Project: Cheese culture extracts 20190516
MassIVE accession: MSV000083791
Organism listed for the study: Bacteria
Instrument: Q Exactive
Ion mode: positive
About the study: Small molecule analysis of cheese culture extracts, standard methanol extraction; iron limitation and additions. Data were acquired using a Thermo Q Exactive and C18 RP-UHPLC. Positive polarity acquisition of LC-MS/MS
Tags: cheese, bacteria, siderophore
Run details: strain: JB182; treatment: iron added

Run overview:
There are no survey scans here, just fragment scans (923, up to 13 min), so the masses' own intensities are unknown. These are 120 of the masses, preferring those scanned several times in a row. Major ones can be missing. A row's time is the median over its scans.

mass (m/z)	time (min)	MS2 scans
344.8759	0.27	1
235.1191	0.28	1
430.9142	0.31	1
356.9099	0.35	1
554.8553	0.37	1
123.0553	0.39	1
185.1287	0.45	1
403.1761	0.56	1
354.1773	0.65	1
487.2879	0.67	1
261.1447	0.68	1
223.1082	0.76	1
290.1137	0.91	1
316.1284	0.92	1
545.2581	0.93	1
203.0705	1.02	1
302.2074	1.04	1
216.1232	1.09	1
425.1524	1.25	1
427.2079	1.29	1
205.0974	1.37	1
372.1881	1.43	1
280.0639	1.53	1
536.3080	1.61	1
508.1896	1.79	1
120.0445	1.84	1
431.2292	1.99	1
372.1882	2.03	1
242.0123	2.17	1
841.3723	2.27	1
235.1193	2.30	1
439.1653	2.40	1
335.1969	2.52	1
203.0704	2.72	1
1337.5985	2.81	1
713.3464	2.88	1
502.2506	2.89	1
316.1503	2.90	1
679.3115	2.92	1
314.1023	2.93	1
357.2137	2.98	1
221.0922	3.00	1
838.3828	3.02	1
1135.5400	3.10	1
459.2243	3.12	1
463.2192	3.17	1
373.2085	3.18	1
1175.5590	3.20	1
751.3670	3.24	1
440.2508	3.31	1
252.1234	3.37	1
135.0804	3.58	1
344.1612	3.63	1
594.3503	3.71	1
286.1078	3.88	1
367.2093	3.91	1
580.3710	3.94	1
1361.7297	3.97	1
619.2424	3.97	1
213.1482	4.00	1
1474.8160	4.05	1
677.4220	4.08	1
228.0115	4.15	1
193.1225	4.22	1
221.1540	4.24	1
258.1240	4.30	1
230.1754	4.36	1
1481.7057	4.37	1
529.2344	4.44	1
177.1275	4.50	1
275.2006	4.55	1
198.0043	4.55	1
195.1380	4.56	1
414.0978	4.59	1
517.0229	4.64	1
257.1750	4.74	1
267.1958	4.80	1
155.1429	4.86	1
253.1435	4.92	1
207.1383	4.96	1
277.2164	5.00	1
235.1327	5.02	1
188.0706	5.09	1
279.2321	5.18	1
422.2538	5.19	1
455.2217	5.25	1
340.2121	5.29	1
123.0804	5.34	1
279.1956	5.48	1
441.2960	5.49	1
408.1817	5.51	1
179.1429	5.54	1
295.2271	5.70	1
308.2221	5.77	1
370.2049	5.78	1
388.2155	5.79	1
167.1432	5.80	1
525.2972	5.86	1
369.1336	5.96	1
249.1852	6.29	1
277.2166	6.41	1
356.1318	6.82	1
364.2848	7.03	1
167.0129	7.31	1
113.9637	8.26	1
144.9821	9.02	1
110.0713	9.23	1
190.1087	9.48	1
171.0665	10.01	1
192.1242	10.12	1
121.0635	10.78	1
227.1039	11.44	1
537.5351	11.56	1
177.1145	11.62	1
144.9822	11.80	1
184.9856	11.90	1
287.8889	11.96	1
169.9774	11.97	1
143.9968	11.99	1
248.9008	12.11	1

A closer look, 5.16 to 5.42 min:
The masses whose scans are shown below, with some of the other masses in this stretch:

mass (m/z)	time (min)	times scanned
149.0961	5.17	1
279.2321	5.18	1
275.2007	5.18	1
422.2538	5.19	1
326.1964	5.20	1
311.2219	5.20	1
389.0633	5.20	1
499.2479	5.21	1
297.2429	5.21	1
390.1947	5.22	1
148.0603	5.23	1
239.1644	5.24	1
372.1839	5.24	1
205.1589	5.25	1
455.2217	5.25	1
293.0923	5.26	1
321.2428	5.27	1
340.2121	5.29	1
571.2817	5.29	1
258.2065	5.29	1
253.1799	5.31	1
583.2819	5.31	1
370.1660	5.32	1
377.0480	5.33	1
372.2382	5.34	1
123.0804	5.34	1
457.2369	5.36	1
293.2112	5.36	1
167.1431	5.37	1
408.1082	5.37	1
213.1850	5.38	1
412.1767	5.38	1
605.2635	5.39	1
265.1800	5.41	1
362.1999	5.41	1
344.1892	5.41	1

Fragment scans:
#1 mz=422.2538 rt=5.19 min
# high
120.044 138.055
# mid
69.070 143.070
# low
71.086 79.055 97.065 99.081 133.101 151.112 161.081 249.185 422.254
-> Fragment formulas: 143.070 C7H11O3+, 138.055 C7H8NO2+, 120.044 C7H6NO+, 69.070 C5H9+. Ion C23H36NO6+, likely [M+H]+ of C23H35NO6; structure open. (p = 0.96) Class: Benzene and substituted derivatives.

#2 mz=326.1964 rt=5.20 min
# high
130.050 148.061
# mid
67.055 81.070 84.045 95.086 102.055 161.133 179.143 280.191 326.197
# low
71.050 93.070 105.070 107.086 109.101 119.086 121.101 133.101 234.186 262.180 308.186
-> Fragment formulas: 179.143 C12H19O+, 148.061 C5H10NO4+, 130.050 C5H8NO3+, 84.045 C4H6NO+. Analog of FA 12:2 amide of aminoadipate; mass difference -14.0157, -CH2. That gives C17H27NO5 ([M+H]+). Probably one CH2 fewer (demethylated form or lower homolog); the site is not known.

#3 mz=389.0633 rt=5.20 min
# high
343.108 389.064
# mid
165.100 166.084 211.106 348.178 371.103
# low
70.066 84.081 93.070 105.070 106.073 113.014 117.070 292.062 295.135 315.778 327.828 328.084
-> Fragments with one fitting formula: 117.070 C9H9+, 105.070 C8H9+, 93.070 C7H9+, 84.081 C5H10N+, 70.066 C4H8N+.

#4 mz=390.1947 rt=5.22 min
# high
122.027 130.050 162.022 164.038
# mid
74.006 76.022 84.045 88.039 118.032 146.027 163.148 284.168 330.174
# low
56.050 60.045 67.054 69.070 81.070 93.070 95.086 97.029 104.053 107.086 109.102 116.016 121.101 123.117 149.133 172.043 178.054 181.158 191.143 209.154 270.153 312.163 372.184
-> Fragment formulas: 162.022 C5H8NO3S+, 122.027 C3H8NO2S+. Ion C18H32NO6S+, likely [M+H]+ of C18H31NO6S; structure open. (p = 0.91) Class: Carboxylic acids and derivatives.

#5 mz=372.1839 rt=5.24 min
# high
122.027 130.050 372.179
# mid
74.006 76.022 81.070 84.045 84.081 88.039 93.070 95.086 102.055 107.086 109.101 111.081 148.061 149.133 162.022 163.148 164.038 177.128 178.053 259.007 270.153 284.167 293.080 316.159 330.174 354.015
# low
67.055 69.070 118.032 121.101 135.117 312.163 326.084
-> Appears at about the same time as scan 4, and together they fit one molecule, C18H31NO6S, as [M+H]+ there and [M+H-H2O]+ here. That would make the ion C18H30NO5S+.

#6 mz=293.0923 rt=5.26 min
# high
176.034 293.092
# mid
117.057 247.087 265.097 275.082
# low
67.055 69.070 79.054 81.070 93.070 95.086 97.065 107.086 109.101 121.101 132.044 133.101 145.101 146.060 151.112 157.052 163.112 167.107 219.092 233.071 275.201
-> Assigned product ions: 275.082 C17H11N2O2+, 265.097 C16H13N2O2+, 247.087 C16H11N2O+, 219.092 C15H11N2+, 176.034 C9H6NO3+, 132.044 C8H6NO+. Ion C17H13N2O3+, likely [M+H]+ of C17H12N2O3; structure open. (p = 0.93)

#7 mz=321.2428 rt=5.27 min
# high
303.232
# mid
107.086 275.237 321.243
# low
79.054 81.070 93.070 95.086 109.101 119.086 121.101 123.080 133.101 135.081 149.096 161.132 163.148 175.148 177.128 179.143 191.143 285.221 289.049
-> Fragments: 303.232 C20H31O2+, 275.237 C19H31O+, 191.143 C13H19O+, 107.086 C8H11+. Tentatively 12,15-Epoxy-13,14-dimethyloctadeca-12,14,16-trienoic acid, CC=Cc1oc(CCCCCCCCCCC(=O)O)c(C)c1C or a related isomer (C20H32O3, [M+H]+). (p = 0.56)

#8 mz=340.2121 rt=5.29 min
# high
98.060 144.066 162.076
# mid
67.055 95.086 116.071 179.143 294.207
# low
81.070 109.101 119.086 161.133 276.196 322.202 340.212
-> Assigned ions: 144.066 C6H10NO3+, 98.060 C5H8NO+. Ion C18H30NO5+, likely [M+H]+ of C18H29NO5; structure open. (p = 0.92)

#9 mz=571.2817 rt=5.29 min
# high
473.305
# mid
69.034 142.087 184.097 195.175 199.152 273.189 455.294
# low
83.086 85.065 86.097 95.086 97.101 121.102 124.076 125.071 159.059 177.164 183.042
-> Losses from the precursor: H3PO4 to 473.305. Fragments with one fitting formula: 142.087 C7H12NO2+, 124.076 C7H10NO+, 69.034 C4H5O+.

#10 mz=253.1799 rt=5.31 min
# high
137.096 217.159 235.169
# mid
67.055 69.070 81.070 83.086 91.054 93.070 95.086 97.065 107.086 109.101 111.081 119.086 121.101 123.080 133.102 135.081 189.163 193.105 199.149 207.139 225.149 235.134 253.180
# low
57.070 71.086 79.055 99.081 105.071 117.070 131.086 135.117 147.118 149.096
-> Assigned ions: 235.169 C15H23O2+, 137.096 C9H13O+. Ion C15H25O3+, likely [M+H]+ of C15H24O3; structure open. (p = 0.74).
Candidates for C15H24O3 [M+H]+, with the chance of each:
3-Methyl-5-propyl-2-furanheptanoic acid, CCCc1cc(C)c(CCCCCCC(=O)O)o1, p=0.16
other, p=0.84

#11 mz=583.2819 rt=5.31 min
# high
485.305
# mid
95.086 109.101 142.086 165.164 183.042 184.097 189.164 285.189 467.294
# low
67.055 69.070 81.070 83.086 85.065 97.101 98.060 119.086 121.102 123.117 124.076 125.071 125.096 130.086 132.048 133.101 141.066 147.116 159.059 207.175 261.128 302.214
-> Losses from the precursor: H3PO4 to 485.305. Fragments with one fitting formula: 165.164 C12H21+, 142.086 C7H12NO2+, 109.101 C8H13+, 95.086 C7H11+, 81.070 C6H9+.

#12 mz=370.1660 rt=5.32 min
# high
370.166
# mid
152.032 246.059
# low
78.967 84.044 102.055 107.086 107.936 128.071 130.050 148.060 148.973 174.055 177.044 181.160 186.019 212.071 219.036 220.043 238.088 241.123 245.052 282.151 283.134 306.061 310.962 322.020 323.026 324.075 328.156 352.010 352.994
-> Ion formula probably C16H29NNaO5S+. Another ion of the same compound would help confirm this. (p = 0.65)

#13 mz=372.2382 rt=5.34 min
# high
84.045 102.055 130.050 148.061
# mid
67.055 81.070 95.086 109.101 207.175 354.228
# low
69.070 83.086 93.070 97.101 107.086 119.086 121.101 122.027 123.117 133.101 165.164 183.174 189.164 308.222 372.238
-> Fragments: 148.061 C5H10NO4+, 130.050 C5H8NO3+. Ion C19H34NO6+, likely [M+H]+ of C19H33NO6; structure open. (p = 0.86) Class: Carboxylic acids and derivatives.

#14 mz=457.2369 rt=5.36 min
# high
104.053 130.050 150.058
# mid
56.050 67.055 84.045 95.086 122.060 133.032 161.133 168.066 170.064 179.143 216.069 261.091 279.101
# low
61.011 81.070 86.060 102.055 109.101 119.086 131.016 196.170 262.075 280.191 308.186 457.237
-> Fragments: 130.050 C5H8NO3+, 104.053 C4H10NS+. Ion C22H37N2O6S+, likely [M+H]+ of C22H36N2O6S; structure open. (p = 0.89). Class: Carboxylic acids and derivatives.
Candidates for C22H36N2O6S [M+H]+, with the chance of each:
CCCCCCCC=CC=CC(=O)NC(CCC(=O)NC(CCSC)C(=O)O)C(=O)O (in silico), p=0.18
other, p=0.82

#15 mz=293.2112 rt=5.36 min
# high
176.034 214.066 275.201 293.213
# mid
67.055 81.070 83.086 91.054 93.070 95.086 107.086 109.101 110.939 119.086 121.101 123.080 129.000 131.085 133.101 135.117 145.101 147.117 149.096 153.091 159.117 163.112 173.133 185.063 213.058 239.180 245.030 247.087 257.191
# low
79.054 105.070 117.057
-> Fragments: 275.201 C18H27O2+, 95.086 C7H11+, 81.070 C6H9+. The ion is C18H29O3+. (p = 0.99)

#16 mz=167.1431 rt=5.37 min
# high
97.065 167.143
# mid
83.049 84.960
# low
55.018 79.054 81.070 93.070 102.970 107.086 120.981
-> The ion is C11H19O+. This scan alone may not settle the call. (p = 0.98)

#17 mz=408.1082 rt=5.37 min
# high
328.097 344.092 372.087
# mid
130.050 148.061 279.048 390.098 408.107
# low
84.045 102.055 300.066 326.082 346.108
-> Peaks explained: 372.087 C22H14NO5+, 344.092 C21H14NO4+, 328.097 C21H14NO3+. Ion C22H18NO7+, likely [M+H]+ of C22H17NO7; structure open. (p = 0.79)

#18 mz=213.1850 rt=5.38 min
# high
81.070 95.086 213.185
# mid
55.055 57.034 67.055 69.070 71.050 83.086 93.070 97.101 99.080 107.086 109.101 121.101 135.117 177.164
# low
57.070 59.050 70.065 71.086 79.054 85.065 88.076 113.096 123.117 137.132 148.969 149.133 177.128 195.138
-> Peaks explained: 95.086 C7H11+, 81.070 C6H9+. The ion is C13H25O2+. (p = 1.00)

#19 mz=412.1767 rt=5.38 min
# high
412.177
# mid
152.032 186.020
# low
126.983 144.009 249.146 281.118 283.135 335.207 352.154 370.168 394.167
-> Assigned product ions: 370.168 C18H28NO5S+, 283.135 C13H24NaO3S+, 249.146 C13H22NaO3+, 152.032 C5H7NNaO3+. Ion C18H31NNaO6S+, likely [M+Na]+ of C18H31NO6S; structure open. (p = 0.98)

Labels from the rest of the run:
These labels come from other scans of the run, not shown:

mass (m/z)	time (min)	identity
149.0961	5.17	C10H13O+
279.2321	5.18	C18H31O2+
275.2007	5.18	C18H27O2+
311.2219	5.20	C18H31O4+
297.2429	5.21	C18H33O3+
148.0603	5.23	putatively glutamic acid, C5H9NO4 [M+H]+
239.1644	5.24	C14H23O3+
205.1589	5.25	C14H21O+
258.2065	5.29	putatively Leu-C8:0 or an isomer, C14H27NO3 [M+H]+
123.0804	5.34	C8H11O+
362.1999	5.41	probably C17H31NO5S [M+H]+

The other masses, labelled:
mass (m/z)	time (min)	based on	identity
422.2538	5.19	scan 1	probably C23H35NO6 [M+H]+
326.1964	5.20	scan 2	probably C17H27NO5 [M+H]+
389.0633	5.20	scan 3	unknown
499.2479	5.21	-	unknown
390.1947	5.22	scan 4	probably C18H31NO6S [M+H]+
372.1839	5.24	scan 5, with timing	probably [M+H-H2O]+ of the molecule that gives 390.1947 (C18H31NO6S)
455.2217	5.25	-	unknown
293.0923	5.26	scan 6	probably C17H12N2O3 [M+H]+
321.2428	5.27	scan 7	tentatively 12,15-Epoxy-13,14-dimethyloctadeca-12,14,16-trienoic acid or an isomer, C20H32O3 [M+H]+
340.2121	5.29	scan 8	probably C18H29NO5 [M+H]+
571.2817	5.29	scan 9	unknown
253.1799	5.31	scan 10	probably C15H24O3 [M+H]+
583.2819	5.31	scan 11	unknown
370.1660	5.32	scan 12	tentatively C16H29NNaO5S+
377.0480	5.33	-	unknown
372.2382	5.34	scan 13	probably C19H33NO6 [M+H]+
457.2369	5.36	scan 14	probably C22H36N2O6S [M+H]+
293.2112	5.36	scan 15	C18H29O3+
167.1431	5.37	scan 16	probably C11H19O+
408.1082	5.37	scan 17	probably C22H17NO7 [M+H]+
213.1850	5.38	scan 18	C13H25O2+
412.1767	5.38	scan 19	probably C18H31NO6S [M+Na]+
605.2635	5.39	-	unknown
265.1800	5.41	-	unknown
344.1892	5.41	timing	probably [M+H-H2O]+ of the molecule that gives 362.1999 (C17H31NO5S)

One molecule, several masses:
- At 5.22 min, 2 masses probably come from one molecule, C18H31NO6S: 390.1947 [M+H]+ and 372.1839 [M+H-H2O]+.
- At 5.41 min, 2 masses probably come from one molecule, C17H31NO5S: 362.1999 [M+H]+ and 344.1892 [M+H-H2O]+.